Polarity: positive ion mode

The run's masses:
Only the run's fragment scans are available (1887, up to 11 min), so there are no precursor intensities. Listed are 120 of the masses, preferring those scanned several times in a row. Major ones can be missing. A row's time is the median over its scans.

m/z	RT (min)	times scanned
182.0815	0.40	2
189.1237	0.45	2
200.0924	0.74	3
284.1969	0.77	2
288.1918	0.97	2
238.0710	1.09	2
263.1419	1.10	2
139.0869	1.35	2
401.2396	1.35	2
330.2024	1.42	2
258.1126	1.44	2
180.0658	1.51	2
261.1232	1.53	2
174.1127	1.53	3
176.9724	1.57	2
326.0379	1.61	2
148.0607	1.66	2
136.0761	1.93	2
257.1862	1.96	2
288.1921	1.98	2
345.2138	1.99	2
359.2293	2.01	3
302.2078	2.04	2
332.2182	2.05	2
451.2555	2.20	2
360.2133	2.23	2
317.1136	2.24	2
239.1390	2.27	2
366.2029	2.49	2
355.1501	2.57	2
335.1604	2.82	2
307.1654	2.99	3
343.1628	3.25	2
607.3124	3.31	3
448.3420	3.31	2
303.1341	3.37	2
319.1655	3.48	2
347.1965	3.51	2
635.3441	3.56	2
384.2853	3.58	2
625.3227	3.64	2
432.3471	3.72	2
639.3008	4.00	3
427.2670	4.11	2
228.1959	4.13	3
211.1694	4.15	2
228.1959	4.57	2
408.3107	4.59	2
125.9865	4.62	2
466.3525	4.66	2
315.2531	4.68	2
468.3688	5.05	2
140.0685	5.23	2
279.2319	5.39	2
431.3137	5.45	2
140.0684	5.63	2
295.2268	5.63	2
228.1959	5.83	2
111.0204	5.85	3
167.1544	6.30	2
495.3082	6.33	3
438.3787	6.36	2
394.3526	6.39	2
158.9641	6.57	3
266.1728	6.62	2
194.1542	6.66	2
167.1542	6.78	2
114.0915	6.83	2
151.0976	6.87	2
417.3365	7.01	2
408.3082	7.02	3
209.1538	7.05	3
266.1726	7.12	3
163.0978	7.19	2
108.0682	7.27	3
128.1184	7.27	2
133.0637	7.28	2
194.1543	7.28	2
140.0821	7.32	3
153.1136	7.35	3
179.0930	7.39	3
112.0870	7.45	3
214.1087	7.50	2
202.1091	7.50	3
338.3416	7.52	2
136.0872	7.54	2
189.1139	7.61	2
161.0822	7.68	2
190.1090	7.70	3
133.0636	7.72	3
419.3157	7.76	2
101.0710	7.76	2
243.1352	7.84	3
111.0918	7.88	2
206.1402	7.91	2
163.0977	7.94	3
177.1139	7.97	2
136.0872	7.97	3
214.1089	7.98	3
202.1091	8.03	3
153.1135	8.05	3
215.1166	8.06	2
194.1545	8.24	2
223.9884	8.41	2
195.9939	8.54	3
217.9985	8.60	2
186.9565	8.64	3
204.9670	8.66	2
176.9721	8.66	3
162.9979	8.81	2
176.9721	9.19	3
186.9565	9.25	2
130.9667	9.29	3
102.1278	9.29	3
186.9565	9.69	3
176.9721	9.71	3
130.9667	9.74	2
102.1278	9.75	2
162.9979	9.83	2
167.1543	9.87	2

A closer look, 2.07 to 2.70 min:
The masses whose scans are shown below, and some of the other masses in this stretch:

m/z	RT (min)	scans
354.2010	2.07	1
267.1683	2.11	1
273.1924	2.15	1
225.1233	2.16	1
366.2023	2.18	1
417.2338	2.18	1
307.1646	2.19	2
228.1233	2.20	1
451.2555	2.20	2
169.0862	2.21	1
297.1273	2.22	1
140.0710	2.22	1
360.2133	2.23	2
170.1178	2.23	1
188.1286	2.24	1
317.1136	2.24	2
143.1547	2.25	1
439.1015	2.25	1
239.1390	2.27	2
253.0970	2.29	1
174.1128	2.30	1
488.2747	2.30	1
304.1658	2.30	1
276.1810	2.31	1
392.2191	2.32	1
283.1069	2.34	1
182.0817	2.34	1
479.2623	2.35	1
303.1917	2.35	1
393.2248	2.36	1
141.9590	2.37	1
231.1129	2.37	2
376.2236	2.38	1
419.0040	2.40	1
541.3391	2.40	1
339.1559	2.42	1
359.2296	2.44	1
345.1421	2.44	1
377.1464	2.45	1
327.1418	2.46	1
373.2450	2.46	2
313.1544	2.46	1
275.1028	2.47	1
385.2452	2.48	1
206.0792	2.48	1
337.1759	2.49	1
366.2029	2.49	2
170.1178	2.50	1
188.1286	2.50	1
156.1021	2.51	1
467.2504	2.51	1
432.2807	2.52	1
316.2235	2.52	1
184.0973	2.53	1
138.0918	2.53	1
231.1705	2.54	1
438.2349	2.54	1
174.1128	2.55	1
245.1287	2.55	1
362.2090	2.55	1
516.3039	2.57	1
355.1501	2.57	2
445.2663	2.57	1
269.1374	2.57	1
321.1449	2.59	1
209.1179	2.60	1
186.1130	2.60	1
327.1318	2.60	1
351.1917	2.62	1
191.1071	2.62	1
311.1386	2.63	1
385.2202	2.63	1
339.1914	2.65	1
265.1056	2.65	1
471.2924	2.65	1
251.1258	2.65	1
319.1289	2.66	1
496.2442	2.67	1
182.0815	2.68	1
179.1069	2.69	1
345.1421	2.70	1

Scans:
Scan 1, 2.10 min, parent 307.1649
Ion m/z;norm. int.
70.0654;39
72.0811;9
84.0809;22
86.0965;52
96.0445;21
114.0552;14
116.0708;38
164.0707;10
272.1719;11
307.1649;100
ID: Likely formula C16H22N2O4 ([M+H]+, ion C16H23N2O4+). This scan alone may not settle the call. Estimated probability 0.74.
Peaks:
307.1649 precursor
164.0707 C9H10NO2+ (loss of C7H13NO2)
116.0708 C5H10NO2+ (loss of C11H13NO2)
114.0552 C5H8NO2+ (loss of C11H15NO2)
96.0445 C5H6NO+
86.0965 C5H12N+
84.0809 C5H10N+
72.0811 C4H10N+
70.0654 C4H8N+

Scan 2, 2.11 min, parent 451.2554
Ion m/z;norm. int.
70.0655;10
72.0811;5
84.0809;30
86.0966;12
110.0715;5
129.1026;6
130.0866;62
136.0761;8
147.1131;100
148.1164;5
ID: Tentative composition C22H35N4O6+. Estimated probability 0.57.
Peaks:
147.1131 C6H15N2O2+
136.0761 C8H10NO+
130.0866 C6H12NO2+
129.1026 C6H13N2O+
110.0715 C5H8N3+
86.0966 C5H12N+
84.0809 C5H10N+
72.0811 C4H10N+
70.0655 C4H8N+

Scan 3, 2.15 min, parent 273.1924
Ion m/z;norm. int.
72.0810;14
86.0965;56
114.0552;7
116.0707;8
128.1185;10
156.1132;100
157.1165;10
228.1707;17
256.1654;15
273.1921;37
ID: Likely formula C12H24N4O3 ([M+H]+, ion C12H25N4O3+). Estimated probability 0.70.
Peaks:
273.1921 precursor
256.1654 C12H22N3O3+ (loss of NH3)
228.1707 C11H22N3O2+ (loss of CH3NO)
156.1132 C7H14N3O+ (loss of C5H11NO2)
128.1185 C6H14N3+ (loss of C6H11NO3)
116.0707 C5H10NO2+ (loss of C7H15N3O)
114.0552 C5H8NO2+ (loss of C7H17N3O)
86.0965 C5H12N+ (loss of C7H13N3O3)
72.0810 C4H10N+

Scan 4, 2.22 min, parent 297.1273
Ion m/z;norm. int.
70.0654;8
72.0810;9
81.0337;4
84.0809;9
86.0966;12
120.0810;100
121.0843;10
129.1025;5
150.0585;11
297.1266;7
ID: Level 3: C14H20N2O3S | [M+H]+ | H-Phe-Met-OH or isomer | CSCCC(NC(=O)C(N)Cc1ccccc1)C(=O)O.
Peaks:
297.1266 precursor
150.0585 C5H12NO2S+ (loss of C9H9NO)
120.0810 C8H10N+ (loss of C6H11NO3S)
86.0966 C5H12N+
84.0809 C5H10N+
72.0810 C4H10N+
70.0654 C4H8N+

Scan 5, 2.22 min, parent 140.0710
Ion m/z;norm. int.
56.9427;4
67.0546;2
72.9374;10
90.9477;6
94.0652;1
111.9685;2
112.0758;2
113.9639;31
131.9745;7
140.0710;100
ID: Reads as inorganic or metal-containing ion. Estimated probability 0.80.

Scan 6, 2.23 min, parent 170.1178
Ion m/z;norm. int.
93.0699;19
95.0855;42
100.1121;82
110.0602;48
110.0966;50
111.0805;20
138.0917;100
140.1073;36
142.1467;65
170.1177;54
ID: Likely formula C9H15NO2 ([M+H]+, ion C9H16NO2+). Estimated probability 0.81.
Peaks:
170.1177 precursor
140.1073 C8H14NO+ (loss of CH2O)
138.0917 C8H12NO+ (loss of CH4O)
111.0805 C7H11O+ (loss of C2H5NO)
110.0966 C7H12N+ (loss of C2H4O2)
110.0602 C6H8NO+ (loss of C3H8O)
100.1121 C6H14N+ (loss of C3H2O2)
95.0855 C7H11+ (loss of C2H5NO2)
93.0699 C7H9+ (loss of C2H7NO2)

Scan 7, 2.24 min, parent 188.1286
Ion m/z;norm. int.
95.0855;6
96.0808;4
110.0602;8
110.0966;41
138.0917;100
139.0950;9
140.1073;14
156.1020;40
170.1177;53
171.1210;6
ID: Likely formula C9H17NO3 ([M+H]+, ion C9H18NO3+). Estimated probability 0.99.
Peaks:
170.1177 C9H16NO2+ (loss of H2O)
156.1020 C8H14NO2+ (loss of CH4O)
140.1073 C8H14NO+ (loss of CH4O2)
138.0917 C8H12NO+
110.0966 C7H12N+ (loss of C2H6O3)
110.0602 C6H8NO+
96.0808 C6H10N+ (loss of C3H8O3)
95.0855 C7H11+ (loss of C2H7NO3)

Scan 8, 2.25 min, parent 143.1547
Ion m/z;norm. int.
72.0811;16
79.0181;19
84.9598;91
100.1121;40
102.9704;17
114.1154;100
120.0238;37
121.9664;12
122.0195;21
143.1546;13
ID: Likely formula C8H18N2 ([M+H]+, ion C8H19N2+). Much of the strong signal is not assigned to this ion.

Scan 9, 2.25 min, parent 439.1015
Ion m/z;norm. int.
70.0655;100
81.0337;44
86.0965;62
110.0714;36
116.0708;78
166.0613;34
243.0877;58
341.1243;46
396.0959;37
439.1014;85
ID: Likely formula C17H19N4O8P ([M+H]+, ion C17H20N4O8P+). Estimated probability 0.91.
Peaks:
439.1014 precursor
396.0959 C16H19N3O7P+ (loss of HNCO)
341.1243 C17H17N4O4+ (loss of H3PO4)
243.0877 C12H11N4O2+ (loss of C5H9O6P)
166.0613 C7H8N3O2+
116.0708 C5H10NO2+
110.0714 C5H8N3+
86.0965 C5H12N+
81.0337 C5H5O+
70.0655 C4H8N+
Possible structures for C17H19N4O8P [M+H]+ (probability):
0.14 Cc1cc2nc3c(O)nc(=O)nc-3n(CC(O)C(O)C3COP(=O)(O)O3)c2cc1C
0.03 Cc1cc2nc3c(=O)[nH]c(=O)nc-3n(CC(O)C3OP(=O)(O)OCC3O)c2cc1C (in silico)
0.83 not listed

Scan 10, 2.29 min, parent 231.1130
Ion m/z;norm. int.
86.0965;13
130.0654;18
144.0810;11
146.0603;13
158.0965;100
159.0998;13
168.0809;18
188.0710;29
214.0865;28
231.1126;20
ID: Formula C13H14N2O2, ion [M+H]+. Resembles Tetrahydroharman-3-carboxylic acid (CC1NC(C(=O)O)Cc2c1[nH]c1ccccc21) but not peak for peak; possibly an isomer.
Peaks:
231.1126 precursor
214.0865 C13H12NO2+ (loss of NH3)
188.0710 C11H10NO2+ (loss of C2H5N)
168.0809 C12H10N+ (loss of CH5NO2)
158.0965 C11H12N+ (loss of C2H3NO2)
146.0603 C9H8NO+ (loss of C4H7NO)
144.0810 C10H10N+ (loss of C3H5NO2)
130.0654 C9H8N+ (loss of C4H7NO2)

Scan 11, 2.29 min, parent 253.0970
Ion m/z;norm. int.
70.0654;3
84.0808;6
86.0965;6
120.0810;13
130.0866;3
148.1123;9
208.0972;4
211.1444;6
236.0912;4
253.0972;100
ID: Composition C15H13N2O2+; not identified further. This scan alone may not settle the call.

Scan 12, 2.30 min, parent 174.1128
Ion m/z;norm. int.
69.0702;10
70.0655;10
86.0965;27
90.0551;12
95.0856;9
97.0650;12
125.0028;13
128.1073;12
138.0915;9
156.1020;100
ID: Likely formula C8H15NO3 ([M+H]+, ion C8H16NO3+). Estimated probability 0.94.
Peaks:
156.1020 C8H14NO2+ (loss of H2O)
138.0915 C8H12NO+ (loss of 2 H2O)
128.1073 C7H14NO+ (loss of CH2O2)
97.0650 C6H9O+ (loss of C2H7NO2)
95.0856 C7H11+ (loss of CH5NO3)
90.0551 C3H8NO2+ (loss of C5H8O)
86.0965 C5H12N+ (loss of C3H4O3)
70.0655 C4H8N+ (loss of C4H8O3)
69.0702 C5H9+ (loss of C3H7NO3)
Possible structures for C8H15NO3 [M+H]+ (probability):
0.08 N-acetyl-l-leucine, CC(=O)NC(CC(C)C)C(=O)O
0.04 acetyl (2S,3S)-2-amino-3-methylpentanoate, CCC(C)C(N)C(=O)OC(C)=O
0.04 N-Acetyl-allo-isoleucine, CCC(C)C(NC(C)=O)C(=O)O
0.03 N-acetyl-d-norleucine, CCCCC(NC(C)=O)C(=O)O
0.81 not listed

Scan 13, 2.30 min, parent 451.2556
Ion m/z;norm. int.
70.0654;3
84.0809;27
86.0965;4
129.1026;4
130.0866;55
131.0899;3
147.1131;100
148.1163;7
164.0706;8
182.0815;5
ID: Tentative composition C22H35N4O6+. Estimated probability 0.57.
Peaks:
182.0815 C9H12NO3+
164.0706 C9H10NO2+
147.1131 C6H15N2O2+
130.0866 C6H12NO2+
129.1026 C6H13N2O+
84.0809 C5H10N+

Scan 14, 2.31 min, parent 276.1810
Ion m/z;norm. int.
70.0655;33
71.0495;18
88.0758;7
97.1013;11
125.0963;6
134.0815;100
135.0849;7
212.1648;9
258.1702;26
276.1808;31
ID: Likely formula C13H25NO5 ([M+H]+, ion C13H26NO5+). Estimated probability 0.97.
Peaks:
276.1808 precursor
258.1702 C13H24NO4+ (loss of H2O)
212.1648 C12H22NO2+ (loss of CH2O2 + H2O)
134.0815 C5H12NO3+ (loss of C8H14O2)
125.0963 C8H13O+ (loss of C5H13NO4)
97.1013 C7H13+ (loss of C6H13NO5)
88.0758 C4H10NO+ (loss of C9H16O4)
71.0495 C4H7O+
70.0655 C4H8N+

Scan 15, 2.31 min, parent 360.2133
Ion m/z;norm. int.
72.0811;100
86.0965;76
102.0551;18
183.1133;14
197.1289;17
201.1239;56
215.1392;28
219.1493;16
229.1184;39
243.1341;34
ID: Likely formula C16H29N3O6 ([M+H]+, ion C16H30N3O6+). Estimated probability 0.99.
Peaks:
243.1341 C11H19N2O4+ (loss of C5H11NO2)
229.1184 C10H17N2O4+ (loss of C6H13NO2)
219.1493 C13H19N2O+
215.1392 C10H19N2O3+ (loss of C6H11NO3)
201.1239 C9H17N2O3+ (loss of C7H13NO3)
197.1289 C10H17N2O2+ (loss of C6H13NO4)
183.1133 C9H15N2O2+ (loss of C7H15NO4)
102.0551 C4H8NO2+
86.0965 C5H12N+
72.0811 C4H10N+
Possible structures for C16H29N3O6 [M+H]+ (probability):
0.07 Val-Glu-Ile, CCC(C)C(NC(=O)C(CCC(=O)O)NC(=O)C(N)C(C)C)C(=O)O
0.03 Glu-Val-Ile, CCC(C)C(NC(=O)C(NC(=O)C(N)CCC(=O)O)C(C)C)C(=O)O
0.90 not listed

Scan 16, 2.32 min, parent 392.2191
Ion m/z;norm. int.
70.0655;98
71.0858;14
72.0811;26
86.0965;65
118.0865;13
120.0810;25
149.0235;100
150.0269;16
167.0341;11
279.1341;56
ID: Likely formula C20H29N3O5 ([M+H]+, ion C20H30N3O5+). Estimated probability 0.93.
Peaks:
279.1341 C14H19N2O4+ (loss of C6H11NO)
167.0341 C8H7O4+
149.0235 C8H5O3+
120.0810 C8H10N+
118.0865 C5H12NO2+
86.0965 C5H12N+
72.0811 C4H10N+
71.0858 C5H11+
70.0655 C4H8N+
Possible structures for C20H29N3O5 [M+H]+ (probability):
0.06 Leu-Pro-Tyr, CC(C)CC(N)C(=O)N1CCCC1C(=O)NC(Cc1ccc(O)cc1)C(=O)O
0.03 Ile-Pro-Tyr, CCC(C)C(N)C(=O)N1CCCC1C(=O)NC(Cc1ccc(O)cc1)C(=O)O
0.03 Leu-Tyr-Pro, CC(C)CC(N)C(=O)NC(Cc1ccc(O)cc1)C(=O)N1CCCC1C(=O)O
0.88 not listed

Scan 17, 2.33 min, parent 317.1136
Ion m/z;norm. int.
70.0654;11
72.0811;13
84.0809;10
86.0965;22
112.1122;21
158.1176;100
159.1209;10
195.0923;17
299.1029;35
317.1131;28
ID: Tentative composition C16H17N2O5+. This scan alone may not settle the call.

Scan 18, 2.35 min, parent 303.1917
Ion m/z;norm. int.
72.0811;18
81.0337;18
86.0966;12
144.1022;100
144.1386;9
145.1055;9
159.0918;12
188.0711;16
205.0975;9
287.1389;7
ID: Tentative composition C14H27N2O5+. This scan alone may not settle the call. Estimated probability 0.65.
Peaks:
205.0975 C11H13N2O2+
159.0918 C10H11N2+
144.1386 C8H18NO+ (loss of C6H9NO4)
144.1022 C7H14NO2+ (loss of C7H13NO3)
86.0966 C5H12N+
81.0337 C5H5O+
72.0811 C4H10N+

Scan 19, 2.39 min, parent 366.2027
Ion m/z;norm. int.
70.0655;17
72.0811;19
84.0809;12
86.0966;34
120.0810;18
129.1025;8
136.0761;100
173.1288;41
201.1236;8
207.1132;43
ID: [M+H]+ of C18H27N3O5; a weak lead is Ala-Tyr-Ile, CCC(C)C(NC(=O)C(Cc1ccc(O)cc1)NC(=O)C(C)N)C(=O)O or something close to it. Estimated probability 0.52.
Peaks:
207.1132 C11H15N2O2+ (loss of C7H13NO3)
201.1236 C9H17N2O3+ (loss of C9H11NO2)
173.1288 C8H17N2O2+ (loss of C10H11NO3)
136.0761 C8H10NO+
129.1025 C6H13N2O+
120.0810 C8H10N+
86.0966 C5H12N+
84.0809 C5H10N+
72.0811 C4H10N+
70.0655 C4H8N+

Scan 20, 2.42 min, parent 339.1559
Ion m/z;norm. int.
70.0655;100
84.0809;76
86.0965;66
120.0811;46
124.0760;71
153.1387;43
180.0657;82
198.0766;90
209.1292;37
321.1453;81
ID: Losses from the precursor: H2O to 321.1453. Ranked ion formulas (unconfirmed): C16H23N2O6+ 0.85. The first would be C16H22N2O6 as [M+H]+. Under C16H23N2O6+: fragment formulas: 321.1453 C16H21N2O5+, 209.1292 C11H17N2O2+, 198.0766 C9H12NO4+, 180.0657 C9H10NO3+, 153.1387 C9H17N2+, 124.0760 C7H10NO+, 120.0811 C8H10N+, 86.0965 C5H12N+, 84.0809 C5H10N+, 70.0655 C4H8N+.

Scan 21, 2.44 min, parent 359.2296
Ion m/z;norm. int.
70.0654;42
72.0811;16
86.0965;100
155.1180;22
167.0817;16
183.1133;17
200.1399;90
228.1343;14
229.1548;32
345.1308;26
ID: [M+H]+ of C16H30N4O5; a weak lead is Asn-Leu-Ile, CCC(C)C(NC(=O)C(CC(C)C)NC(=O)C(N)CC(N)=O)C(=O)O or something close to it. Estimated probability 0.51. Class: Polypeptides.
Peaks:
229.1548 C11H21N2O3+ (loss of C5H10N2O2)
228.1343 C10H18N3O3+ (loss of C6H13NO2)
200.1399 C9H18N3O2+ (loss of C7H13NO3)
183.1133 C9H15N2O2+ (loss of C7H16N2O3)
167.0817 C8H11N2O2+ (loss of C8H20N2O3)
155.1180 C8H15N2O+
86.0965 C5H12N+
72.0811 C4H10N+
70.0654 C4H8N+

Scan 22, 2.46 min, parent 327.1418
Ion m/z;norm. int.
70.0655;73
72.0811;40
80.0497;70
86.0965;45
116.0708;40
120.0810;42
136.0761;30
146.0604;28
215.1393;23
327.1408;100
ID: Small ions: 136.0761 C8H10NO+, 120.0810 C8H10N+, 116.0708 C5H10NO2+, 86.0965 C5H12N+, 80.0497 C5H6N+, 72.0811 C4H10N+, 70.0655 C4H8N+. Commonly read as 136.0761 (tyrosine immonium), 120.0810 (phenylalanine immonium), 86.0965 (leucine or isoleucine immonium), though other structures fit.

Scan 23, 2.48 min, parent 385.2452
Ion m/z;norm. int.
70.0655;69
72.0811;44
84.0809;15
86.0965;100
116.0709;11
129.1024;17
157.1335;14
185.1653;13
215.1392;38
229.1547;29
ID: Likely formula C18H32N4O5 ([M+H]+, ion C18H33N4O5+). Estimated probability 0.94.
Peaks:
229.1547 C11H21N2O3+ (loss of C7H12N2O2)
215.1392 C10H19N2O3+ (loss of C8H14N2O2)
185.1653 C10H21N2O+
157.1335 C8H17N2O+
129.1024 C6H13N2O+
116.0709 C5H10NO2+
86.0965 C5H12N+
84.0809 C5H10N+
72.0811 C4H10N+
70.0655 C4H8N+

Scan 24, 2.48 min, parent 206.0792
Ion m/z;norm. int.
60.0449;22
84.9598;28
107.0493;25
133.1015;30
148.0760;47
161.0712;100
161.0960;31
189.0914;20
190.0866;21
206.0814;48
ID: Tentative composition C9H13NNaO3+. This ion alone may not settle the call.

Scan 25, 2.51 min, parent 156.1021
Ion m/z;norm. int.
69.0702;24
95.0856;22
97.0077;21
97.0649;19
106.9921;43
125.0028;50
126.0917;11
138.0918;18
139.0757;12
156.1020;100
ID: Likely formula C8H13NO2 ([M+H]+, ion C8H14NO2+). Estimated probability 0.80.
Peaks:
156.1020 precursor
139.0757 C8H11O2+ (loss of NH3)
138.0918 C8H12NO+ (loss of H2O)
126.0917 C7H12NO+ (loss of CH2O)
97.0649 C6H9O+ (loss of C2H5NO)
95.0856 C7H11+ (loss of CH3NO2)
69.0702 C5H9+ (loss of C3H5NO2)

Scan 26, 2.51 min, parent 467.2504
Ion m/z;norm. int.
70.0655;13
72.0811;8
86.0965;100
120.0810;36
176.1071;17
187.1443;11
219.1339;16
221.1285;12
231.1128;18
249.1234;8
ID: Likely formula C22H34N4O7 ([M+H]+, ion C22H35N4O7+). Estimated probability 0.99.
Peaks:
249.1234 C13H17N2O3+
231.1128 C13H15N2O2+
221.1285 C12H17N2O2+
219.1339 C9H19N2O4+
187.1443 C9H19N2O2+
176.1071 C11H14NO+
120.0810 C8H10N+
86.0965 C5H12N+
72.0811 C4H10N+
70.0655 C4H8N+
Possible structures for C22H34N4O7 [M+H]+ (probability):
0.15 CCC(C)C(NC(=O)C(NC(=O)C(N)Cc1ccccc1)C(C)O)C(=O)NC(CO)C(=O)O (in silico)
0.85 not listed

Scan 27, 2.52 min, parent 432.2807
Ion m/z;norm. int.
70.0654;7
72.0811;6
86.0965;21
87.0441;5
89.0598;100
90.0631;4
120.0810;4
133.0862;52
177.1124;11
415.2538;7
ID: Composition C18H42NO10+; not identified further. Estimated probability 1.00. Class: Organooxygen compounds.
Peaks:
415.2538 C18H39O10+ (loss of NH3)
177.1124 C8H17O4+
133.0862 C6H13O3+
89.0598 C4H9O2+
87.0441 C4H7O2+

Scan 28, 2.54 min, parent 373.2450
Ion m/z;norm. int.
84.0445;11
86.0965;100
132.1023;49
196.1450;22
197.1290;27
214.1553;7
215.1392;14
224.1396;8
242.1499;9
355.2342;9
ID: [M+H]+ of C17H32N4O5; a weak lead is Gln-Leu-Ile, CCC(C)C(NC(=O)C(CC(C)C)NC(=O)C(N)CCC(N)=O)C(=O)O or something close to it. Estimated probability 0.51. Class: Carboxylic acids and derivatives.
Peaks:
355.2342 C17H31N4O4+ (loss of H2O)
242.1499 C11H20N3O3+ (loss of C6H13NO2)
224.1396 C11H18N3O2+ (loss of C6H15NO3)
215.1392 C10H19N2O3+ (loss of C7H14N2O2)
214.1553 C10H20N3O2+ (loss of C7H13NO3)
197.1290 C10H17N2O2+ (loss of C7H16N2O3)
196.1450 C10H18N3O+ (loss of C7H15NO4)
132.1023 C6H14NO2+
86.0965 C5H12N+
84.0445 C4H6NO+

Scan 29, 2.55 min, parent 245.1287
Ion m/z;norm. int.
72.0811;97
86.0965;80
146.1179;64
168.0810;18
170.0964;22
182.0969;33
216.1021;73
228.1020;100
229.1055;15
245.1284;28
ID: Composition C14H17N2O2+; not identified further. Estimated probability 1.00.
Peaks:
245.1284 precursor
228.1020 C14H14NO2+ (loss of NH3)
216.1021 C13H14NO2+ (loss of CH3N)
182.0969 C13H12N+ (loss of CH5NO2)
170.0964 C12H12N+ (loss of C2H5NO2)
168.0810 C12H10N+ (loss of C2H7NO2)
86.0965 C5H12N+ (loss of C9H5NO2)
72.0811 C4H10N+ (loss of C10H7NO2)

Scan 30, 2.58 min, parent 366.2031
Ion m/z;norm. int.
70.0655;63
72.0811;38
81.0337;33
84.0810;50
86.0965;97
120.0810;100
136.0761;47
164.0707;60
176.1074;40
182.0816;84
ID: Tentative composition C18H28N3O5+. This scan alone may not settle the call. Estimated probability 0.72.
Peaks:
182.0816 C9H12NO3+ (loss of C9H16N2O2)
176.1074 C11H14NO+ (loss of C7H14N2O4)
164.0707 C9H10NO2+
136.0761 C8H10NO+
120.0810 C8H10N+
86.0965 C5H12N+
84.0810 C5H10N+
81.0337 C5H5O+
72.0811 C4H10N+
70.0655 C4H8N+
Possible structures for C18H27N3O5 [M+H]+ (probability):
0.13 Ser-Phe-Leu, CC(C)CC(NC(=O)C(Cc1ccccc1)NC(=O)C(N)CO)C(=O)O
0.09 Ser-Phe-Ile, CCC(C)C(NC(=O)C(Cc1ccccc1)NC(=O)C(N)CO)C(=O)O
0.78 not listed

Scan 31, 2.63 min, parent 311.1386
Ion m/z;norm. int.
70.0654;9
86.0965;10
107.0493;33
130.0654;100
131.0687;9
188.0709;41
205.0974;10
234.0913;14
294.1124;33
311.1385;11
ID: Composition C18H19N2O3+; not identified further. Estimated probability 1.00.
Peaks:
311.1385 precursor
294.1124 C18H16NO3+ (loss of NH3)
234.0913 C16H12NO+ (loss of C2H7NO2)
205.0974 C11H13N2O2+ (loss of C7H6O)
188.0709 C11H10NO2+ (loss of C7H9NO)
130.0654 C9H8N+ (loss of C9H11NO3)
107.0493 C7H7O+
86.0965 C5H12N+
70.0654 C4H8N+

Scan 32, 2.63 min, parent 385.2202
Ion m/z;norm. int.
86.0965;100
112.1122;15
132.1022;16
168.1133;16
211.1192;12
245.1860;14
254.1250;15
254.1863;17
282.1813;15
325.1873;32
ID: Tentative composition C16H29N6O5+. Estimated probability 0.50.
Peaks:
325.1873 C15H25N4O4+ (loss of CH4N2O)
282.1813 C14H24N3O3+ (loss of C2H5N3O2)
254.1863 C13H24N3O2+ (loss of C3H5N3O3)
254.1250 C10H16N5O3+ (loss of C6H13NO2)
245.1860 C12H25N2O3+ (loss of C4H4N4O2)
211.1192 C9H15N4O2+ (loss of C7H14N2O3)
168.1133 C8H14N3O+
132.1022 C6H14NO2+
112.1122 C7H14N+
86.0965 C5H12N+

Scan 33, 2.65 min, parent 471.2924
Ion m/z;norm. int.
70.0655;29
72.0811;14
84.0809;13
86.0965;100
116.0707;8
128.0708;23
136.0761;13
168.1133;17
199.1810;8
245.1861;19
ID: Tentative composition C21H39N6O6+. Estimated probability 0.55.
Peaks:
245.1861 C12H25N2O3+
199.1810 C11H23N2O+
168.1133 C8H14N3O+
136.0761 C8H10NO+
128.0708 C6H10NO2+
116.0707 C5H10NO2+
86.0965 C5H12N+
84.0809 C5H10N+
72.0811 C4H10N+
70.0655 C4H8N+

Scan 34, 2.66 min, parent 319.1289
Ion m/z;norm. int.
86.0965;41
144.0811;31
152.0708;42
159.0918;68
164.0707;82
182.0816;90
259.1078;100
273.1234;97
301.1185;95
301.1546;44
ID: Tentative composition C16H19N2O5+. Estimated probability 0.71.
Peaks:
301.1185 C16H17N2O4+ (loss of H2O)
273.1234 C15H17N2O3+ (loss of CH2O2)
259.1078 C14H15N2O3+ (loss of C2H4O2)
182.0816 C9H12NO3+ (loss of C7H7NO2)
164.0707 C9H10NO2+ (loss of C7H9NO3)
159.0918 C10H11N2+ (loss of C6H8O5)
152.0708 C8H10NO2+ (loss of C8H9NO3)
144.0811 C10H10N+ (loss of C6H9NO5)
86.0965 C5H12N+

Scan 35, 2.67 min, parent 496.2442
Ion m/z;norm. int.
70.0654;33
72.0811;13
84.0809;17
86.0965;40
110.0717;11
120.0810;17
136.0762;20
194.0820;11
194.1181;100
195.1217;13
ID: Likely formula C27H33N3O6 ([M+H]+, ion C27H34N3O6+). This scan alone may not settle the call. Estimated probability 0.89.
Peaks:
194.1181 C11H16NO2+
194.0820 C10H12NO3+
136.0762 C8H10NO+
120.0810 C8H10N+
110.0717 C5H8N3+
86.0965 C5H12N+
84.0809 C5H10N+
72.0811 C4H10N+
70.0654 C4H8N+
Possible structures for C27H33N3O6 [M+H]+ (probability):
0.07 COc1c2ccc(c1OC)Oc1cc(ccc1O)C=CC(=O)NCCCNCCCCNC(=O)C=C2
0.05 COc1ccc2cc1Oc1cc(cc(OC)c1O)C=CC(=O)NCCCCNCCCNC(=O)C=C2
0.03 COc1cc2ccc1Oc1cc(cc(OC)c1O)C=CC(=O)NCCCCNCCCNC(=O)C=C2 (in silico)
0.03 COc1cc2ccc1Oc1cc(cc(OC)c1O)C=CC(=O)NCCCNCCCCNC(=O)C=C2 (in silico)
0.82 not listed

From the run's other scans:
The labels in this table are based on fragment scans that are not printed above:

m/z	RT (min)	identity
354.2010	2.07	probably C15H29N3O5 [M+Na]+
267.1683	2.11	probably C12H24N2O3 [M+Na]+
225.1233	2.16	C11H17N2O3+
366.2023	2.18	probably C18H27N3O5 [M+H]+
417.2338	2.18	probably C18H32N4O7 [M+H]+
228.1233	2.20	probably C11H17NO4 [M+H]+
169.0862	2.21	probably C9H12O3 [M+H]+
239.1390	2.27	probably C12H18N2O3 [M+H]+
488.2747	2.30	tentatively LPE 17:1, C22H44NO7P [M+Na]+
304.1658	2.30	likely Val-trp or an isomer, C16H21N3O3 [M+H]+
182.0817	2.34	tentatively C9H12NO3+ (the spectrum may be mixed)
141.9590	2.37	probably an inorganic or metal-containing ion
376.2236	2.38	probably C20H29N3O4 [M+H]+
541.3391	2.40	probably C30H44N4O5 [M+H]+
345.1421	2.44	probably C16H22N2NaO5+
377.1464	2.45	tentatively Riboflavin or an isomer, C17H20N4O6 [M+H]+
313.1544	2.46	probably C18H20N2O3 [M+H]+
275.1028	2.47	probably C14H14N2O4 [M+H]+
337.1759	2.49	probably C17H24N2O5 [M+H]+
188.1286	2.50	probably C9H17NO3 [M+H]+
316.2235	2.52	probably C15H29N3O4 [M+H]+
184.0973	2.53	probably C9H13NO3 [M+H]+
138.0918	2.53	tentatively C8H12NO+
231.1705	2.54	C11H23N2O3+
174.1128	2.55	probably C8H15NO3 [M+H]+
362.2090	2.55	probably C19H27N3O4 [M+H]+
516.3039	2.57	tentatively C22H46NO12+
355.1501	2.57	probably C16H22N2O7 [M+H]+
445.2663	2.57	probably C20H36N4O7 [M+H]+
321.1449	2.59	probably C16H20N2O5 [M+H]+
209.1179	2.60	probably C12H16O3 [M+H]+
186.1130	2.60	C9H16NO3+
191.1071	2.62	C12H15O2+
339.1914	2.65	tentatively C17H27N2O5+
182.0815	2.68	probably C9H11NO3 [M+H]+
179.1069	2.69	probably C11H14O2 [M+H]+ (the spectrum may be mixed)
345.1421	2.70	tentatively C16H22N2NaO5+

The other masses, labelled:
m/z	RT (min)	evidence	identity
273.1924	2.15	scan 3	probably C12H24N4O3 [M+H]+
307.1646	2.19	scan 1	probably C16H22N2O4 [M+H]+
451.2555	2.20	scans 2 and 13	tentatively C22H35N4O6+
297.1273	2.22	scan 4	tentatively H-Phe-Met-OH or an isomer, C14H20N2O3S [M+H]+
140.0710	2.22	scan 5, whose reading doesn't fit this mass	unassigned
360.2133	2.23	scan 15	probably C16H29N3O6 [M+H]+
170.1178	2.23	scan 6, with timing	probably [M+H-H2O]+ of the molecule that gives 188.1286 (C9H17NO3)
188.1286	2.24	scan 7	probably C9H17NO3 [M+H]+
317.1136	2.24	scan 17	tentatively C16H17N2O5+
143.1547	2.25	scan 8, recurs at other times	probably C8H18N2 [M+H]+ (the spectrum may be mixed) (perhaps background, or a peak's tail)
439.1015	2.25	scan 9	probably C17H19N4O8P [M+H]+
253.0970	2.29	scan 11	probably C15H13N2O2+
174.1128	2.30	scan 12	probably C8H15NO3 [M+H]+
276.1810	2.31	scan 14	probably C13H25NO5 [M+H]+
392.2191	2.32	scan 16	probably C20H29N3O5 [M+H]+
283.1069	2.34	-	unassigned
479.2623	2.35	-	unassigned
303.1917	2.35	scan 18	tentatively C14H27N2O5+
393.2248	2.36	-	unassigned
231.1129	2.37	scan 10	tentatively Tetrahydroharman-3-carboxylic acid or an isomer, C13H14N2O2 [M+H]+
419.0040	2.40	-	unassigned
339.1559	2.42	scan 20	unassigned
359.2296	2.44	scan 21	tentatively Asn-Leu-Ile or an isomer, C16H30N4O5 [M+H]+
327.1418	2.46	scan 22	unassigned
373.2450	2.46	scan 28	tentatively Gln-Leu-Ile or an isomer, C17H32N4O5 [M+H]+
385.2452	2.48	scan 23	probably C18H32N4O5 [M+H]+
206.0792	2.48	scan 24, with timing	probably [M+Na]+ of the molecule that gives 184.0973 (C9H13NO3)
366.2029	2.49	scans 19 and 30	tentatively Ala-Tyr-Ile or an isomer, C18H27N3O5 [M+H]+
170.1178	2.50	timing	probably [M+H-H2O]+ of the molecule that gives 188.1286 (C9H17NO3)
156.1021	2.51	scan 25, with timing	probably [M+H-H2O]+ of the molecule that gives 174.1128 (C8H15NO3)
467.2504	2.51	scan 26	probably C22H34N4O7 [M+H]+
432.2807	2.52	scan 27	C18H42NO10+
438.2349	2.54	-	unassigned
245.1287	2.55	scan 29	C14H17N2O2+
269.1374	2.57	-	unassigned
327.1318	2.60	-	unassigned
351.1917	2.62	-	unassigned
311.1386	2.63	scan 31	C18H19N2O3+
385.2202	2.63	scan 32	tentatively C16H29N6O5+
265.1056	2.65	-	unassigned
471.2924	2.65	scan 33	tentatively C21H39N6O6+
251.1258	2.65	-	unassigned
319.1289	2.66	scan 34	tentatively C16H19N2O5+
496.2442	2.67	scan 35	probably C27H33N3O6 [M+H]+

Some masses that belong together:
- At 2.24 min, 2 masses probably come from one molecule, C9H17NO3: 188.1286 [M+H]+ and 170.1178 [M+H-H2O]+.
- At 2.50 min, 2 masses probably come from one molecule, C9H17NO3: 188.1286 [M+H]+ and 170.1178 [M+H-H2O]+.
- At 2.53 min, 2 masses probably come from one molecule, C9H13NO3: 184.0973 [M+H]+ and 206.0792 [M+Na]+.
- At 2.55 min, 2 masses probably come from one molecule, C8H15NO3: 174.1128 [M+H]+ and 156.1021 [M+H-H2O]+.